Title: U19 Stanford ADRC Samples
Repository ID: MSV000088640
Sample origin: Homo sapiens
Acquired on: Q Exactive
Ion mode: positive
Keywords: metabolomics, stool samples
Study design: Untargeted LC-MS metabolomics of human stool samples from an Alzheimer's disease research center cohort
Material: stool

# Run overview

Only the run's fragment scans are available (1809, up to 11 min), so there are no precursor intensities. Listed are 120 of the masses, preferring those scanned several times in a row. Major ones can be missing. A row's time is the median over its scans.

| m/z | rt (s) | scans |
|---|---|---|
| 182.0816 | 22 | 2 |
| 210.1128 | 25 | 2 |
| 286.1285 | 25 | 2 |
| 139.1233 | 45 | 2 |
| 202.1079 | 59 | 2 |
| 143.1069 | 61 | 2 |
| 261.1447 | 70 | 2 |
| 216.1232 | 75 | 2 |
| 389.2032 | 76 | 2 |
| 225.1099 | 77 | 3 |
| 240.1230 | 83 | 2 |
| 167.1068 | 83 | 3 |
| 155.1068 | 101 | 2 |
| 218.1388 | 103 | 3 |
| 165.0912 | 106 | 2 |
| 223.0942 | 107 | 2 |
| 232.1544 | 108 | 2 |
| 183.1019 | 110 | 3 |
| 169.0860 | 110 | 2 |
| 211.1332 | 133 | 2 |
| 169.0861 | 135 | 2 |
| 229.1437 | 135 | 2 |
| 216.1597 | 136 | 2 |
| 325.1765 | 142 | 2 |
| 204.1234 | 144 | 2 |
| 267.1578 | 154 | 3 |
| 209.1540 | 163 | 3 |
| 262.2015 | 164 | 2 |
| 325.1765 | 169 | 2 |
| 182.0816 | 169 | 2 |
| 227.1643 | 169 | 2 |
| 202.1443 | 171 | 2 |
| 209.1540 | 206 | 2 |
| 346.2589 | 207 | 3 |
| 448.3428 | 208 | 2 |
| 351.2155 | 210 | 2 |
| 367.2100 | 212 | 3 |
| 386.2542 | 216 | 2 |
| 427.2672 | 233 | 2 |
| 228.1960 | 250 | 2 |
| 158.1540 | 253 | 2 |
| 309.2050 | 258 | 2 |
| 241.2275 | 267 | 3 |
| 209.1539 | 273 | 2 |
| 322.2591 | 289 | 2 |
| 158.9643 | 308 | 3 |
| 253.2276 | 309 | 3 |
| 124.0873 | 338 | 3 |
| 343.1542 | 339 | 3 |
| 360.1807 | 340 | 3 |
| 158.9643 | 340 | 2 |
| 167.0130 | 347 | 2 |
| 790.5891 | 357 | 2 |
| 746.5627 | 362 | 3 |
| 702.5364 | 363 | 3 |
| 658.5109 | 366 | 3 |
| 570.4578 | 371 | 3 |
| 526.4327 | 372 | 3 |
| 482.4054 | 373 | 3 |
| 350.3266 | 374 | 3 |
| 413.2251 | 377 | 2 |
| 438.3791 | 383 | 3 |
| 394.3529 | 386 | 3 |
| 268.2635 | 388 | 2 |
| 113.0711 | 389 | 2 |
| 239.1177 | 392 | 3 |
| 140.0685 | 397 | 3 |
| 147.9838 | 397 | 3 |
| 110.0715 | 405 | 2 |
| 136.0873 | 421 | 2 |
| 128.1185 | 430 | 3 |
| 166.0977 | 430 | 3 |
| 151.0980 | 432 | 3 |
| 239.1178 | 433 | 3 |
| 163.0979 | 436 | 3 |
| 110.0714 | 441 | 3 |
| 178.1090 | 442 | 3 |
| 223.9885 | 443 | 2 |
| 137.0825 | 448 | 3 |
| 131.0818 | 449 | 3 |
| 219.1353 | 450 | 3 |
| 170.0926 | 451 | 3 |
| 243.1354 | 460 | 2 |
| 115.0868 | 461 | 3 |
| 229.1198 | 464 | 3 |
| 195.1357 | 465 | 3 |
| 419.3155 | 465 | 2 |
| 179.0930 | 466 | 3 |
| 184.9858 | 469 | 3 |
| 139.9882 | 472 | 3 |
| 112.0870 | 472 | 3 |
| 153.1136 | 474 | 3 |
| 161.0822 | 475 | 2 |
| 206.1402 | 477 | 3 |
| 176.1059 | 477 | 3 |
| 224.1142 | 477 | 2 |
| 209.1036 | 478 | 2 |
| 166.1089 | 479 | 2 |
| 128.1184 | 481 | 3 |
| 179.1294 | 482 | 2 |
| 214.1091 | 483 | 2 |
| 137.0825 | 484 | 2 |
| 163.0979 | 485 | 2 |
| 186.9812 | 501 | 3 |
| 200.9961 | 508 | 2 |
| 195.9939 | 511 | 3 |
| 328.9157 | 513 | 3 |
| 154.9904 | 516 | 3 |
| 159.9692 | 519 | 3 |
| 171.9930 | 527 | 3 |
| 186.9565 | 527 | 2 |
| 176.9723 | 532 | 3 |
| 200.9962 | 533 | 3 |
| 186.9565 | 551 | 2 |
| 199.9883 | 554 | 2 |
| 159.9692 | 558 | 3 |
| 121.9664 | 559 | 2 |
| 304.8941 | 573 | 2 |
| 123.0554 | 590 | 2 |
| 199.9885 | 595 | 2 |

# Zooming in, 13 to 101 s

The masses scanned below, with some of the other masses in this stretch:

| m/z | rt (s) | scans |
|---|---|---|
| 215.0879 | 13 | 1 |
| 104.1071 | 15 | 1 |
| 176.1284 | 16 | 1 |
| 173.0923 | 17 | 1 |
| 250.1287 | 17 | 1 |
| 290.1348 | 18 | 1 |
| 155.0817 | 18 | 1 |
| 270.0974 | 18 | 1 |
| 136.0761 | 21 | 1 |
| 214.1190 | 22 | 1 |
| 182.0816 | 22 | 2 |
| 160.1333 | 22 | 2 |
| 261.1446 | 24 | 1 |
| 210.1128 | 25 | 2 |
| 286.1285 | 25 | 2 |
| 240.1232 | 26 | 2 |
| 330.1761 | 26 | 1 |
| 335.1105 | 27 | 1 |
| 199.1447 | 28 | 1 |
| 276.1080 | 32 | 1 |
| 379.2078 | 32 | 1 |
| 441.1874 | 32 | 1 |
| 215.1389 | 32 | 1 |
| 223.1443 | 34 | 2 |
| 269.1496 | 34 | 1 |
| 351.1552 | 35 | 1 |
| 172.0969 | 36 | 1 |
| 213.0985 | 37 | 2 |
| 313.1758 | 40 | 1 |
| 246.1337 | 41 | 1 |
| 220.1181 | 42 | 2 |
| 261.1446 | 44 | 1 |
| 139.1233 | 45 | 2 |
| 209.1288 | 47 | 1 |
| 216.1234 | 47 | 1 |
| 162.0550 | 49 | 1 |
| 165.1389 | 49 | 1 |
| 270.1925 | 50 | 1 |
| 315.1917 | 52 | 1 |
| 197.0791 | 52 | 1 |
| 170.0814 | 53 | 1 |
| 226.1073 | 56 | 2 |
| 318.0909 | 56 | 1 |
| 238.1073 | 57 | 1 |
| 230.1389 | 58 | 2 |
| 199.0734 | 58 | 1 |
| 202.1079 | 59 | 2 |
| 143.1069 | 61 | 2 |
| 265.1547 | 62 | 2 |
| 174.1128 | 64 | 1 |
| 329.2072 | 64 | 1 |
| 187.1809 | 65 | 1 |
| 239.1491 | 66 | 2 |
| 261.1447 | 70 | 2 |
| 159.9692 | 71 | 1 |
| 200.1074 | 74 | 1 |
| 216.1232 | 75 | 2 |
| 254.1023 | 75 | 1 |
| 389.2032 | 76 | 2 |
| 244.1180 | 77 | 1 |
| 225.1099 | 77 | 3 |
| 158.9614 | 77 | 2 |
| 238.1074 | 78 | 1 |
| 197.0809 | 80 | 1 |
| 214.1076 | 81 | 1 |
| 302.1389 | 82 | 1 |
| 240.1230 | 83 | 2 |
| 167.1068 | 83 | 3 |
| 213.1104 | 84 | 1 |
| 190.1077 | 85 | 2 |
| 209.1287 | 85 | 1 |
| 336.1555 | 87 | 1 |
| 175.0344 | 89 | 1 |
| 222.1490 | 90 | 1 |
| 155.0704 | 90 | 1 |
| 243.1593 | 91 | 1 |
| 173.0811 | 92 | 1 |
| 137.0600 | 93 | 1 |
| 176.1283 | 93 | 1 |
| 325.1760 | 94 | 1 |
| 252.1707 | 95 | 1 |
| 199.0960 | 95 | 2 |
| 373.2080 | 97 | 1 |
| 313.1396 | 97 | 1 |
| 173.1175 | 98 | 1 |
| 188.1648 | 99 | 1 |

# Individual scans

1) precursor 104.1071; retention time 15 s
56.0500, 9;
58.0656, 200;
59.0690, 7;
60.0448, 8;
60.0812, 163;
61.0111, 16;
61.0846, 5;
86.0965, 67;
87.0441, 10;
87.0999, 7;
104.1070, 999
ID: Ion formula C5H14NO+; adduct and structure open. Confidence 1.00. Likely class: Organonitrogen compounds.
Fragment ions: 56.0500 C3H6N+; 58.0656 C3H8N+ loss of C2H6O; 60.0448 C2H6NO+ loss of C3H8; 60.0812 C3H10N+ loss of C2H4O; 86.0965 C5H12N+ loss of H2O; 104.1070 precursor

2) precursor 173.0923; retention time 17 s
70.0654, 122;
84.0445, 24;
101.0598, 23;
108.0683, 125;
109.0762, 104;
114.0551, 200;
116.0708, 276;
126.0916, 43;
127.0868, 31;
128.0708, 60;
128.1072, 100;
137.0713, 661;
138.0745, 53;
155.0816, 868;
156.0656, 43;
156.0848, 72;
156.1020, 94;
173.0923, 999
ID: Ion formula C7H13N2O3+; adduct and structure open. Confidence 0.98.
Fragment ions: 70.0654 C4H8N+; 108.0683 C6H8N2+•; 109.0762 C6H9N2+ loss of CH2O2 + H2O; 114.0551 C5H8NO2+ loss of C2H5NO; 116.0708 C5H10NO2+ loss of C2H3NO; 128.0708 C6H10NO2+ loss of CH3NO; 137.0713 C7H9N2O+ loss of 2 H2O; 155.0816 C7H11N2O2+ loss of H2O; 156.0656 C7H10NO3+ loss of NH3; 173.0923 precursor

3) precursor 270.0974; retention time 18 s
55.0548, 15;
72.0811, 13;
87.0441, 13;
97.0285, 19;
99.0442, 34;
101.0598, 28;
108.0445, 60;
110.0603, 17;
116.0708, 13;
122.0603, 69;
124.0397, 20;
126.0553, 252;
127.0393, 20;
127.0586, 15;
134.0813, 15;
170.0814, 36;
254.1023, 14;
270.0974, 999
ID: Ion formula C12H16NO6+; adduct and structure open. Confidence 0.98.
Fragment ions: 55.0548 C4H7+; 72.0811 C4H10N+; 87.0441 C4H7O2+; 97.0285 C5H5O2+; 99.0442 C5H7O2+; 101.0598 C5H9O2+; 108.0445 C6H6NO+; 110.0603 C6H8NO+; 116.0708 C5H10NO2+; 122.0603 C7H8NO+; 124.0397 C6H6NO2+; 126.0553 C6H8NO2+; 127.0393 C6H7O3+; 134.0813 C5H12NO3+; 170.0814 C8H12NO3+; 270.0974 precursor

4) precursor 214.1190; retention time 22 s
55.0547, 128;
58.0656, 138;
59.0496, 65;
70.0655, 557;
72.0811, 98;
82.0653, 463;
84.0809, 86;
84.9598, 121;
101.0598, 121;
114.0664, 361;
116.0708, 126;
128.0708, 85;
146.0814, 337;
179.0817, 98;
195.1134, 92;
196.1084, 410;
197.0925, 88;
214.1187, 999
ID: Ion formula C9H16N3O3+; adduct and structure open. Confidence 0.98.
Fragment ions: 55.0547 C4H7+; 58.0656 C3H8N+; 59.0496 C3H7O+; 70.0655 C4H8N+; 72.0811 C4H10N+; 82.0653 C5H8N+; 84.0809 C5H10N+; 101.0598 C5H9O2+; 114.0664 C4H8N3O+; 116.0708 C5H10NO2+ loss of C4H6N2O; 128.0708 C6H10NO2+ loss of C3H6N2O; 146.0814 C6H12NO3+ loss of C3H4N2; 179.0817 C9H11N2O2+ loss of H2O + NH3; 196.1084 C9H14N3O2+ loss of H2O; 197.0925 C9H13N2O3+ loss of NH3; 214.1187 precursor

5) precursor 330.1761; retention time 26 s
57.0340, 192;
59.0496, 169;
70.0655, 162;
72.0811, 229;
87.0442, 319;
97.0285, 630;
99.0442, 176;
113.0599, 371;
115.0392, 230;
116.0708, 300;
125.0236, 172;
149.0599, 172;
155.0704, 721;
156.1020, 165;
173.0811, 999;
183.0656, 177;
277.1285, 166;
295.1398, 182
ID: Ion formula C12H28NO9+; adduct and structure open. Confidence 0.94.
Fragment ions: 57.0340 C3H5O+; 59.0496 C3H7O+; 87.0442 C4H7O2+; 97.0285 C5H5O2+; 99.0442 C5H7O2+; 113.0599 C6H9O2+; 115.0392 C5H7O3+; 125.0236 C6H5O3+; 149.0599 C9H9O2+; 155.0704 C8H11O3+; 156.1020 C8H14NO2+; 173.0811 C8H13O4+; 183.0656 C9H11O4+; 277.1285 C12H21O7+ loss of 2 H2O + NH3; 295.1398 C12H23O8+ loss of H2O + NH3

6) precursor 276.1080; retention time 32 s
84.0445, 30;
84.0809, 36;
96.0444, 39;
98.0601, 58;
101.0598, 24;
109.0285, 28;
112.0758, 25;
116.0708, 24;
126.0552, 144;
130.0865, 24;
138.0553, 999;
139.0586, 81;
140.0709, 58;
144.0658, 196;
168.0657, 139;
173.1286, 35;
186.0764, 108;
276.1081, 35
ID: Ion formula C11H18NO7+; adduct and structure open. Confidence 1.00. Likely class: Organooxygen compounds.
Fragment ions: 98.0601 C5H8NO+; 126.0552 C6H8NO2+; 138.0553 C7H8NO2+; 140.0709 C7H10NO2+; 144.0658 C6H10NO3+; 168.0657 C8H10NO3+; 186.0764 C8H12NO4+ loss of C3H6O3; 276.1081 precursor

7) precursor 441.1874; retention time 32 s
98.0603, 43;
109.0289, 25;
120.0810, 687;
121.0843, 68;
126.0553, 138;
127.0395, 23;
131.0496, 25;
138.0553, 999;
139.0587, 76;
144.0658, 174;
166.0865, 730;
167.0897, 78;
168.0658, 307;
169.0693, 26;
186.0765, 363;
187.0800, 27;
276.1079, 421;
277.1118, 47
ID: C20H29N2O9+; most likely C20H28N2O9 as [M+H]+. No structure assigned. Confidence 0.99.
Fragment ions: 98.0603 C5H8NO+; 120.0810 C8H10N+; 126.0553 C6H8NO2+; 138.0553 C7H8NO2+; 144.0658 C6H10NO3+; 166.0865 C9H12NO2+; 168.0658 C8H10NO3+; 186.0765 C8H12NO4+; 276.1079 C11H18NO7+

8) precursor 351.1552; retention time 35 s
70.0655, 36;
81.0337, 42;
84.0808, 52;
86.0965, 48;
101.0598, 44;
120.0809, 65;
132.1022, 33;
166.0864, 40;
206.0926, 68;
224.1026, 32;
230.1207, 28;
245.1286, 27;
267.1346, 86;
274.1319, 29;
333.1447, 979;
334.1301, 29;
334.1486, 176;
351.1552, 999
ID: Tentative composition C17H23N2O6+. Confidence 0.64.
Fragment ions: 81.0337 C5H5O+; 84.0808 C5H10N+; 86.0965 C5H12N+; 101.0598 C5H9O2+; 120.0809 C8H10N+; 166.0864 C9H12NO2+; 267.1346 C13H19N2O4+ loss of C4H4O2; 333.1447 C17H21N2O5+ loss of H2O; 351.1552 precursor

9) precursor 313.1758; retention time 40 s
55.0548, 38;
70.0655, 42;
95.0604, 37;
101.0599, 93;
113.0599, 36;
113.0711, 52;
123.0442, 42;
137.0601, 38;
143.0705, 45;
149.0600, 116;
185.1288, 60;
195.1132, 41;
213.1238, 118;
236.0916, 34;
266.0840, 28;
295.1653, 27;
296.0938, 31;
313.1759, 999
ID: Tentative composition C15H25N2O5+. Confidence 0.66.
Fragment ions: 55.0548 C4H7+; 70.0655 C4H8N+; 95.0604 C5H7N2+; 101.0599 C5H9O2+; 113.0599 C6H9O2+; 113.0711 C5H9N2O+; 123.0442 C7H7O2+; 137.0601 C8H9O2+; 143.0705 C7H11O3+; 149.0600 C9H9O2+; 185.1288 C9H17N2O2+; 195.1132 C10H15N2O2+; 213.1238 C10H17N2O3+; 236.0916 C12H14NO4+; 295.1653 C15H23N2O4+ loss of H2O; 313.1759 precursor

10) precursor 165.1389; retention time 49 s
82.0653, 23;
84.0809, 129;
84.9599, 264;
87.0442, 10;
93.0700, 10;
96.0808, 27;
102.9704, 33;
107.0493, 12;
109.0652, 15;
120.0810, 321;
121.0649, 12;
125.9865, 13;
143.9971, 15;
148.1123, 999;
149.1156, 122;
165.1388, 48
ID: Ion formula C10H17N2+; adduct and structure open. Confidence 0.99.
Fragment ions: 84.0809 C5H10N+ loss of C5H7N; 120.0810 C8H10N+ loss of C2H7N; 148.1123 C10H14N+ loss of NH3; 165.1388 precursor
Chance of each structure for C10H16N2 [M+H]+: 2-(1-methylpyrrol-2-yl)piperidine, Cn1cccc1C1CCCCN1: 14%; not listed: 86%

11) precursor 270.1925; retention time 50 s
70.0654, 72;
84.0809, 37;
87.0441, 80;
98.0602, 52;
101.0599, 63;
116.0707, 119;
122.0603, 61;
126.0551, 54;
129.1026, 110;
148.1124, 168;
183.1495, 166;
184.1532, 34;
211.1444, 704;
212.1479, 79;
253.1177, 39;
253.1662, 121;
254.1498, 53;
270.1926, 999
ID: Tentative composition C12H24N5O2+. Confidence 0.64. Likely class: Carboxylic acids and derivatives.
Fragment ions: 70.0654 C4H8N+; 84.0809 C5H10N+; 87.0441 C4H7O2+; 98.0602 C5H8NO+; 101.0599 C5H9O2+; 116.0707 C5H10NO2+; 122.0603 C7H8NO+; 126.0551 C6H8NO2+; 129.1026 C6H13N2O+; 148.1124 C10H14N+; 183.1495 C10H19N2O+ loss of C2H5N3O; 211.1444 C11H19N2O2+ loss of CH5N3; 253.1662 C12H21N4O2+ loss of NH3; 270.1926 precursor
Chance of each structure for C12H23N5O2 [M+H]+: cyclo(L-Leu-Arg), CC(C)CC1NC(=O)C(CCCNC(=N)N)NC1=O: 29%; CCC(C)C1NC(=O)C(CCCNC(=N)N)NC1=O (in silico): 3%; not listed: 68%

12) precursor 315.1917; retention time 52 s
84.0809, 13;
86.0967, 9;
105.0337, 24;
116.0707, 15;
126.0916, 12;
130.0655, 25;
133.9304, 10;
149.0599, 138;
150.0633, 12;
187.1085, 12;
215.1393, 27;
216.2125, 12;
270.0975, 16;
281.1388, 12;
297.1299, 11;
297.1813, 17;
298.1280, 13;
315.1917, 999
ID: C15H27N2O5+; most likely C15H26N2O5 as [M+H]+. No structure assigned. Confidence 0.78.
Fragment ions: 84.0809 C5H10N+; 86.0967 C5H12N+; 105.0337 C7H5O+; 116.0707 C5H10NO2+; 126.0916 C7H12NO+; 130.0655 C9H8N+; 149.0599 C9H9O2+; 187.1085 C8H15N2O3+; 215.1393 C10H19N2O3+; 297.1813 C15H25N2O4+ loss of H2O; 315.1917 precursor

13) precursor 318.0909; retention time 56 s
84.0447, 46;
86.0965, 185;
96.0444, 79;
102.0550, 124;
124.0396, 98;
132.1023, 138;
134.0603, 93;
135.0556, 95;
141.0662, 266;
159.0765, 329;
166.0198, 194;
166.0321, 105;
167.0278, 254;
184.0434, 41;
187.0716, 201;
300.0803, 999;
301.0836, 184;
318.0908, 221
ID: C15H16N3O3S+; most likely C15H15N3O3S as [M+H]+. No structure assigned. Confidence 0.84. Likely class: Benzimidazoles.
Fragment ions: 84.0447 C4H6NO+; 96.0444 C5H6NO+; 102.0550 C4H8NO2+; 124.0396 C6H6NO2+; 134.0603 C8H8NO+; 135.0556 C7H7N2O+; 141.0662 C6H9N2O2+; 159.0765 C6H11N2O3+; 166.0198 C7H6N2OS+•; 166.0321 C8H8NOS+; 167.0278 C7H7N2OS+; 184.0434 C8H10NO2S+; 300.0803 C15H14N3O2S+ loss of H2O; 318.0908 precursor
Chance of each structure for C15H15N3O3S [M+H]+: Cc1c(CSc2nc3ccc(O)cc3[nH]2)[nH]cc(CO)c1=O (in silico): 10%; not listed: 90%

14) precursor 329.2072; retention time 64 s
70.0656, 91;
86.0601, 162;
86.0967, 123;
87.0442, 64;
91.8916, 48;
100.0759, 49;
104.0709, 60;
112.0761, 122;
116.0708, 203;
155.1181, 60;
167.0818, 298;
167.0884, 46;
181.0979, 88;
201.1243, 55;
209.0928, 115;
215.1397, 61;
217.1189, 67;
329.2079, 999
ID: C16H29N2O5+; most likely C16H28N2O5 as [M+H]+. No structure assigned. Confidence 0.82. Likely class: Carboxylic acids and derivatives.
Fragment ions: 70.0656 C4H8N+; 86.0601 C4H8NO+; 86.0967 C5H12N+; 87.0442 C4H7O2+; 100.0759 C5H10NO+; 104.0709 C4H10NO2+; 112.0761 C6H10NO+; 116.0708 C5H10NO2+; 155.1181 C8H15N2O+; 167.0818 C8H11N2O2+; 181.0979 C9H13N2O2+; 201.1243 C9H17N2O3+; 215.1397 C10H19N2O3+; 217.1189 C9H17N2O4+; 329.2079 precursor
Chance of each structure for C16H28N2O5 [M+H]+: CC(C)CC(NC(=O)OC(C)(C)C)C(=O)N1CCCC1C(=O)O: 20%; not listed: 80%

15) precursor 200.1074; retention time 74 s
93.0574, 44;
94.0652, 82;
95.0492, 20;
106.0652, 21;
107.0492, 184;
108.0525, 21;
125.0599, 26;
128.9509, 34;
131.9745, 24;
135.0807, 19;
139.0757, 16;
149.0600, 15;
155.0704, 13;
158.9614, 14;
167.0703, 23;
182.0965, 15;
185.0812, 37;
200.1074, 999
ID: C13H14NO+; most likely C13H13NO as [M+H]+. No structure assigned. Confidence 0.95.
Fragment ions: 93.0574 C6H7N+•; 94.0652 C6H8N+; 95.0492 C6H7O+; 106.0652 C7H8N+ loss of C6H6O; 107.0492 C7H7O+ loss of C6H7N; 135.0807 C9H11O+ loss of C4H3N; 182.0965 C13H12N+ loss of H2O; 200.1074 precursor

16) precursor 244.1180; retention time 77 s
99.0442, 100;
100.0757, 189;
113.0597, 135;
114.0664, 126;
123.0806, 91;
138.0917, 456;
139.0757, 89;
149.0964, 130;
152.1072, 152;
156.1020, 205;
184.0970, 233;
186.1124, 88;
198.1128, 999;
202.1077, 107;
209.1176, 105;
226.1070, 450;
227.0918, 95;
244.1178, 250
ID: C11H18NO5+; most likely C11H17NO5 as [M+H]+. No structure assigned. Confidence 0.83.
Fragment ions: 99.0442 C5H7O2+; 100.0757 C5H10NO+; 113.0597 C6H9O2+; 123.0806 C8H11O+; 138.0917 C8H12NO+; 139.0757 C8H11O2+; 149.0964 C10H13O+ loss of CH5NO4; 152.1072 C9H14NO+ loss of C2H4O4; 156.1020 C8H14NO2+ loss of C3H4O3; 184.0970 C9H14NO3+ loss of C2H4O2; 186.1124 C9H16NO3+ loss of C2H2O2; 198.1128 C10H16NO3+ loss of CH2O2; 202.1077 C9H16NO4+ loss of C2H2O; 226.1070 C11H16NO4+ loss of H2O; 227.0918 C11H15O5+ loss of NH3; 244.1178 precursor
Chance of each structure for C11H17NO5 [M+H]+: CC(C)C(NC(=O)CC=CCC(=O)O)C(=O)O (in silico): 11%; not listed: 89%

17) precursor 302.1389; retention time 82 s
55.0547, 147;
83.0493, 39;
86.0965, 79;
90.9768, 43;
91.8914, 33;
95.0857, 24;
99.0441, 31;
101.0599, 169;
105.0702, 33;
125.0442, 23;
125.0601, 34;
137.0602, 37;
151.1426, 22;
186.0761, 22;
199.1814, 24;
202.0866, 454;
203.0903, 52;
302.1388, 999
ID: Tentative composition C17H20NO4+. Confidence 0.73.
Fragment ions: 55.0547 C4H7+; 83.0493 C5H7O+; 86.0965 C5H12N+; 95.0857 C7H11+; 99.0441 C5H7O2+; 101.0599 C5H9O2+; 105.0702 C8H9+; 125.0601 C7H9O2+; 137.0602 C8H9O2+; 186.0761 C8H12NO4+; 202.0866 C12H12NO2+; 302.1388 precursor

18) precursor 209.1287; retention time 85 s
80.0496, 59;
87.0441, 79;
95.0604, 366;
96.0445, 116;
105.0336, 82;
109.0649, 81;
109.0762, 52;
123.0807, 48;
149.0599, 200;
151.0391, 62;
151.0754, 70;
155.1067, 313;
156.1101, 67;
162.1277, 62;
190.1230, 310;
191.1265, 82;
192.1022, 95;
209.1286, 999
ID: Ion formula C11H17N2O2+; adduct and structure open. Confidence 0.94.
Fragment ions: 80.0496 C5H6N+; 87.0441 C4H7O2+; 95.0604 C5H7N2+; 96.0445 C5H6NO+; 105.0336 C7H5O+; 109.0649 C7H9O+; 109.0762 C6H9N2+; 123.0807 C8H11O+ loss of C3H6N2O; 149.0599 C9H9O2+ loss of C2H8N2; 151.0754 C9H11O2+ loss of C2H6N2; 155.1067 C9H15O2+ loss of C2H2N2; 192.1022 C11H14NO2+ loss of NH3; 209.1286 precursor

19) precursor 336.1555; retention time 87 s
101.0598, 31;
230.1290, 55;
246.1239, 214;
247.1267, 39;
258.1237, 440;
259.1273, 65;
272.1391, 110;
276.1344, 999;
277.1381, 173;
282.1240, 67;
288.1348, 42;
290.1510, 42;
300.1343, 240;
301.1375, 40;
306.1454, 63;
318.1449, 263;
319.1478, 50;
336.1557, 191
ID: C16H22N3O5+; most likely C16H21N3O5 as [M+H]+. No structure assigned. Confidence 0.95.
Fragment ions: 230.1290 C13H16N3O+; 246.1239 C13H16N3O2+ loss of C3H6O3; 258.1237 C14H16N3O2+ loss of C2H6O3; 272.1391 C15H18N3O2+ loss of CH2O2 + H2O; 276.1344 C14H18N3O3+ loss of C2H4O2; 282.1240 C16H16N3O2+ loss of 3 H2O; 288.1348 C15H18N3O3+ loss of CH4O2; 290.1510 C15H20N3O3+ loss of CH2O2; 300.1343 C16H18N3O3+ loss of 2 H2O; 306.1454 C15H20N3O4+ loss of CH2O; 318.1449 C16H20N3O4+ loss of H2O; 336.1557 precursor

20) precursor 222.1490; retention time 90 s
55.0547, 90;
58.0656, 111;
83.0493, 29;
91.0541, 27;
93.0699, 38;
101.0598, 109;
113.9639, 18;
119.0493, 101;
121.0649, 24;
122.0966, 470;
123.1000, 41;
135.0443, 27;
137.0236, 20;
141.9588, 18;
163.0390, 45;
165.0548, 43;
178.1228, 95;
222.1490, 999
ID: Ion formula C13H20NO2+; adduct and structure open. Confidence 0.93.
Fragment ions: 55.0547 C4H7+; 58.0656 C3H8N+; 83.0493 C5H7O+; 91.0541 C7H7+; 93.0699 C7H9+; 101.0598 C5H9O2+; 119.0493 C8H7O+; 121.0649 C8H9O+; 122.0966 C8H12N+; 135.0443 C8H7O2+ loss of C5H13N; 178.1228 C11H16NO+ loss of C2H4O; 222.1490 precursor

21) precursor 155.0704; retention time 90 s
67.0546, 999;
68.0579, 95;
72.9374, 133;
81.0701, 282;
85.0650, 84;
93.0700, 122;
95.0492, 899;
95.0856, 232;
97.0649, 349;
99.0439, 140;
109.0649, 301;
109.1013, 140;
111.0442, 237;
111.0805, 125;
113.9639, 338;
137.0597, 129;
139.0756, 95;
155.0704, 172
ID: Ion formula C8H11O3+; adduct and structure open. Possibly formed in the source. Confidence 1.00.
Fragment ions: 67.0546 C5H7+ loss of C3H4O3; 81.0701 C6H9+ loss of C2H2O3; 85.0650 C5H9O+ loss of C3H2O2; 93.0700 C7H9+ loss of CH2O3; 95.0492 C6H7O+ loss of C2H4O2; 97.0649 C6H9O+ loss of C2H2O2; 99.0439 C5H7O2+ loss of C3H4O; 109.0649 C7H9O+ loss of CH2O2; 111.0442 C6H7O2+ loss of C2H4O; 111.0805 C7H11O+ loss of CO2; 137.0597 C8H9O2+ loss of H2O; 155.0704 precursor

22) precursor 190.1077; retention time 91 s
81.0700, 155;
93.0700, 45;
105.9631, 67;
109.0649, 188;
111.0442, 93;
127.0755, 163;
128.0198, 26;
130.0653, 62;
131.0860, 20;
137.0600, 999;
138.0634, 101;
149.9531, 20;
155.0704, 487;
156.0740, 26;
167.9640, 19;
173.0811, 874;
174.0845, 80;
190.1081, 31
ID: Ion formula C8H16NO4+; adduct and structure open. Confidence 1.00.
Fragment ions: 81.0700 C6H9+; 93.0700 C7H9+; 109.0649 C7H9O+; 111.0442 C6H7O2+; 127.0755 C7H11O2+ loss of CH5NO2; 137.0600 C8H9O2+ loss of 2 H2O + NH3; 155.0704 C8H11O3+ loss of H2O + NH3; 173.0811 C8H13O4+ loss of NH3; 190.1081 precursor

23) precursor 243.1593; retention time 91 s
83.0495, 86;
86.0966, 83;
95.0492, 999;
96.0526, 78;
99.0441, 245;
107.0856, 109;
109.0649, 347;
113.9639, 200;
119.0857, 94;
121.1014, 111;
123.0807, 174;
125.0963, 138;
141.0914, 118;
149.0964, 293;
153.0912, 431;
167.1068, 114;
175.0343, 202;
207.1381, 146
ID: C13H23O4+; most likely C13H22O4 as [M+H]+. No structure assigned. Confidence 0.88.
Fragment ions: 83.0495 C5H7O+; 95.0492 C6H7O+; 99.0441 C5H7O2+; 107.0856 C8H11+; 109.0649 C7H9O+; 119.0857 C9H11+; 121.1014 C9H13+; 123.0807 C8H11O+; 125.0963 C8H13O+; 141.0914 C8H13O2+; 149.0964 C10H13O+; 153.0912 C9H13O2+ loss of C4H10O2; 167.1068 C10H15O2+ loss of C3H8O2; 207.1381 C13H19O2+ loss of 2 H2O

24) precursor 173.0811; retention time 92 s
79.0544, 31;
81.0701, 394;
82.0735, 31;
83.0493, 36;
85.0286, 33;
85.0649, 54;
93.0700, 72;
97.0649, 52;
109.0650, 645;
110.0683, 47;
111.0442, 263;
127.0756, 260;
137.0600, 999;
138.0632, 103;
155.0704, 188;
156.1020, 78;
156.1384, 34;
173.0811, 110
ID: Ion formula C8H13O4+; adduct and structure open. Confidence 1.00.
Fragment ions: 81.0701 C6H9+ loss of C2H4O4; 85.0649 C5H9O+ loss of C3H4O3; 93.0700 C7H9+ loss of CH4O4; 97.0649 C6H9O+ loss of C2H4O3; 109.0650 C7H9O+ loss of CH2O2 + H2O; 111.0442 C6H7O2+ loss of C2H6O2; 127.0756 C7H11O2+ loss of CH2O2; 137.0600 C8H9O2+ loss of 2 H2O; 155.0704 C8H11O3+ loss of H2O; 173.0811 precursor

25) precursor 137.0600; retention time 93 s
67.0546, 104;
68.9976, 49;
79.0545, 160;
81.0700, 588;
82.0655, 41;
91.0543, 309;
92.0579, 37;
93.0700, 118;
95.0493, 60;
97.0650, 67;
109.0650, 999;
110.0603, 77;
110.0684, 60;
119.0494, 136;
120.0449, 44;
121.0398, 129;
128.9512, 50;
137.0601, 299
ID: Ion formula C8H9O2+; adduct and structure open. Confidence 1.00.
Fragment ions: 67.0546 C5H7+ loss of C3H2O2; 68.9976 C3HO2+ loss of C5H8; 79.0545 C6H7+ loss of C2H2O2; 81.0700 C6H9+ loss of C2O2; 91.0543 C7H7+ loss of CH2O2; 93.0700 C7H9+ loss of CO2; 95.0493 C6H7O+ loss of C2H2O; 109.0650 C7H9O+ loss of CO; 119.0494 C8H7O+ loss of H2O; 137.0601 precursor

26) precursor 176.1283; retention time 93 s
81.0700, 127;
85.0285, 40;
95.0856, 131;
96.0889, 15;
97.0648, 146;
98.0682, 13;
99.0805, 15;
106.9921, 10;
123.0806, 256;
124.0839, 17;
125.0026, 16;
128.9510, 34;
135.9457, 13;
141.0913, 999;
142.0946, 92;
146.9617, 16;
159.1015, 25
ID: C8H18NO3+; most likely C8H14O3 as [M+NH4]+. No structure assigned. Confidence 0.92.
Fragment ions: 81.0700 C6H9+; 95.0856 C7H11+; 97.0648 C6H9O+; 123.0806 C8H11O+ loss of 2 H2O + NH3; 141.0913 C8H13O2+ loss of H2O + NH3

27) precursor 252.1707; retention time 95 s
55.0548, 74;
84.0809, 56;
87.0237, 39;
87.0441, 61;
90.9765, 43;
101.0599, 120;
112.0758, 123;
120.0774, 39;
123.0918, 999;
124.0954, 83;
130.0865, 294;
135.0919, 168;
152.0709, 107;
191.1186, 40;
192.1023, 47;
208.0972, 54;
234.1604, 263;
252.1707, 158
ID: Ion formula C13H22N3O2+; adduct and structure open. Confidence 0.90.
Fragment ions: 55.0548 C4H7+; 84.0809 C5H10N+; 87.0441 C4H7O2+; 101.0599 C5H9O2+; 112.0758 C6H10NO+; 123.0918 C7H11N2+; 130.0865 C6H12NO2+; 135.0919 C8H11N2+; 152.0709 C8H10NO2+; 191.1186 C11H15N2O+ loss of C2H7NO; 192.1023 C11H14NO2+ loss of C2H8N2; 234.1604 C13H20N3O+ loss of H2O; 252.1707 precursor

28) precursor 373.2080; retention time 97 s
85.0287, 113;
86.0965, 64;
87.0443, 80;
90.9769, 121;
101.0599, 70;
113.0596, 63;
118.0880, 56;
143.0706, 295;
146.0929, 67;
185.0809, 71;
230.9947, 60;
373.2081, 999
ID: Low-mass fragments fit 146.0929 C5H12N3O2+, 143.0706 C7H11O3+, 113.0596 C6H9O2+, 101.0599 C5H9O2+, 87.0443 C4H7O2+, 86.0965 C5H12N+, 85.0287 C4H5O2+. Commonly read as 86.0965 (leucine or isoleucine immonium), though other structures fit. No confident formula. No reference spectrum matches.

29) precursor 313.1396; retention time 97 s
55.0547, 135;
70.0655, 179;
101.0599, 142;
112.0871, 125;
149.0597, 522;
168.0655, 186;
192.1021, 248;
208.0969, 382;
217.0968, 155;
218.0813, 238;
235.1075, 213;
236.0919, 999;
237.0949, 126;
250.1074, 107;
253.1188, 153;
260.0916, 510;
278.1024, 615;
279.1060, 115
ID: C14H21N2O6+; most likely C14H20N2O6 as [M+H]+. No structure assigned. Confidence 0.80.
Fragment ions: 55.0547 C4H7+; 70.0655 C4H8N+; 101.0599 C5H9O2+; 149.0597 C9H9O2+; 168.0655 C8H10NO3+; 192.1021 C11H14NO2+; 208.0969 C11H14NO3+; 217.0968 C12H13N2O2+; 218.0813 C12H12NO3+; 235.1075 C12H15N2O3+ loss of C2H6O3; 236.0919 C12H14NO4+ loss of C2H7NO2; 250.1074 C13H16NO4+ loss of CH5NO2; 253.1188 C12H17N2O4+ loss of C2H4O2; 260.0916 C14H14NO4+ loss of 2 H2O + NH3; 278.1024 C14H16NO5+ loss of H2O + NH3

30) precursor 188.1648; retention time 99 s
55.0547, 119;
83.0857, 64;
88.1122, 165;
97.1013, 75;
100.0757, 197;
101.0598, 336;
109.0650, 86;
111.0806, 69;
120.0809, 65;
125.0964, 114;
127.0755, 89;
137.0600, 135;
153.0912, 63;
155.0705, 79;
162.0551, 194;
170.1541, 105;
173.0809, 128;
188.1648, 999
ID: C10H22NO2+; most likely C10H21NO2 as [M+H]+. No structure assigned. Confidence 0.96.
Fragment ions: 55.0547 C4H7+; 83.0857 C6H11+; 88.1122 C5H14N+; 97.1013 C7H13+ loss of C3H9NO2; 100.0757 C5H10NO+ loss of C5H12O; 101.0598 C5H9O2+ loss of C5H13N; 111.0806 C7H11O+; 125.0964 C8H13O+; 170.1541 C10H20NO+ loss of H2O; 188.1648 precursor

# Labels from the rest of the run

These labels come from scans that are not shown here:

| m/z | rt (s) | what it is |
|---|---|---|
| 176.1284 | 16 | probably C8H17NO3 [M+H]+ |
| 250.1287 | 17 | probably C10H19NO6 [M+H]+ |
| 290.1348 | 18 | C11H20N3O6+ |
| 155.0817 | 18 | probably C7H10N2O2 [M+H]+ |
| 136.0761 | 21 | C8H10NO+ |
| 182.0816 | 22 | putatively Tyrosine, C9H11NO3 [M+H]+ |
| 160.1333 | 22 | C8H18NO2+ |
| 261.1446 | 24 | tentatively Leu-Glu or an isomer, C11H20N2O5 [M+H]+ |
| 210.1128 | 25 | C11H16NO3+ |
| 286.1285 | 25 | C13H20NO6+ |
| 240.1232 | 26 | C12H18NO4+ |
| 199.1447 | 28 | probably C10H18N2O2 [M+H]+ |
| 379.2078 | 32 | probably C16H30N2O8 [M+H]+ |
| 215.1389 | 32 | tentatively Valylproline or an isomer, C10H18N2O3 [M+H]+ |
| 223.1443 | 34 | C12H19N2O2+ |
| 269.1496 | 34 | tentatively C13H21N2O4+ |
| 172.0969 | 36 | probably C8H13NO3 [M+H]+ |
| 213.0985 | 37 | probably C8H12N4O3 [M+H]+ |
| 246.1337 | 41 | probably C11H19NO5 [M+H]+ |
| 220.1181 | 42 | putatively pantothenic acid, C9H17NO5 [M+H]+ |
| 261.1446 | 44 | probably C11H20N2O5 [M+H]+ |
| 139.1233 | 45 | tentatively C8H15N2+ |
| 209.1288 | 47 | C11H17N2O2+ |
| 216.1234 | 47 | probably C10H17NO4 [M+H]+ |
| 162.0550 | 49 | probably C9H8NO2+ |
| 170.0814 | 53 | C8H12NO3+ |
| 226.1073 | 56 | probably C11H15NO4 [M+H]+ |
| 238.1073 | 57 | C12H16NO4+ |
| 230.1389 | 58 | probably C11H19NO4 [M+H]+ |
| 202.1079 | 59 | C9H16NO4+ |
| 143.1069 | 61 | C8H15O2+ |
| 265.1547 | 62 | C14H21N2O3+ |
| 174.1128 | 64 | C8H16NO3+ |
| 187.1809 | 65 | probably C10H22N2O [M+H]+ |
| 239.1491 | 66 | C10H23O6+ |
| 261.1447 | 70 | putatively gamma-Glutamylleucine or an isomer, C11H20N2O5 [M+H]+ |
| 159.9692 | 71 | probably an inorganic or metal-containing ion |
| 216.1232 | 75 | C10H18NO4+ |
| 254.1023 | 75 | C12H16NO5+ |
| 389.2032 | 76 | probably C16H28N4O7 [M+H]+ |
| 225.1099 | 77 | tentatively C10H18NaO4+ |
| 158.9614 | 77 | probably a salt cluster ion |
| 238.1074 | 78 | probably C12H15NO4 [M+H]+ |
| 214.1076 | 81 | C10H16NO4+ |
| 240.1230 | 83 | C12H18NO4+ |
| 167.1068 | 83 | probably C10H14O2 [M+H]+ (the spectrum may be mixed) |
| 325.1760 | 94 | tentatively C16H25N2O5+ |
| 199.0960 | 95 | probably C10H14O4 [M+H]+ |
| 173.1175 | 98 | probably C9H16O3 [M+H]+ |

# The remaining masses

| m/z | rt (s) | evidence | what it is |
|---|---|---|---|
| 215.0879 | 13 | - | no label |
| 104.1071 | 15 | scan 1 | C5H14NO+ |
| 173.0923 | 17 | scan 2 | C7H13N2O3+ |
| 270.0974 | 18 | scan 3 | C12H16NO6+ |
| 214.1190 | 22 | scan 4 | C9H16N3O3+ |
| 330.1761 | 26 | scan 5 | C12H28NO9+ |
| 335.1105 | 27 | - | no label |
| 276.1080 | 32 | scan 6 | C11H18NO7+ |
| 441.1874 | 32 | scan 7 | probably C20H28N2O9 [M+H]+ |
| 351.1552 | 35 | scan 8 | tentatively C17H23N2O6+ |
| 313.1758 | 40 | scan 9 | tentatively C15H25N2O5+ |
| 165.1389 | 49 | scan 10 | C10H17N2+ |
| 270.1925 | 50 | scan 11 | tentatively C12H24N5O2+ |
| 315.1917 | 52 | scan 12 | probably C15H26N2O5 [M+H]+ |
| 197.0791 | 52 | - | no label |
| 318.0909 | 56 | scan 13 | probably C15H15N3O3S [M+H]+ |
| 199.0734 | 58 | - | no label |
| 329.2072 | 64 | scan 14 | probably C16H28N2O5 [M+H]+ |
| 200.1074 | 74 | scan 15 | probably C13H13NO [M+H]+ |
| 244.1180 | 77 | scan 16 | probably C11H17NO5 [M+H]+ |
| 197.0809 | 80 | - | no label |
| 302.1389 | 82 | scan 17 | tentatively C17H20NO4+ |
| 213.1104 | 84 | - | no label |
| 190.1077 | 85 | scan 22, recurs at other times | C8H16NO4+ (perhaps background, or a peak's tail) |
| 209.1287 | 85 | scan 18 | C11H17N2O2+ |
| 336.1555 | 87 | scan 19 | probably C16H21N3O5 [M+H]+ |
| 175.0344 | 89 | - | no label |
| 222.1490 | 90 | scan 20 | C13H20NO2+ |
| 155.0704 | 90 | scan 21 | C8H11O3+ |
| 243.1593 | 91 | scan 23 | probably C13H22O4 [M+H]+ |
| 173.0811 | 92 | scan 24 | C8H13O4+ |
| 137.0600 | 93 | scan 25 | C8H9O2+ |
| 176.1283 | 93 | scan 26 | probably C8H14O3 [M+NH4]+ |
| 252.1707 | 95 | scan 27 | C13H22N3O2+ |
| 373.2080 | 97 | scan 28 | no label |
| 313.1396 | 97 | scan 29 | probably C14H20N2O6 [M+H]+ |
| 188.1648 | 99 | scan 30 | probably C10H21NO2 [M+H]+ |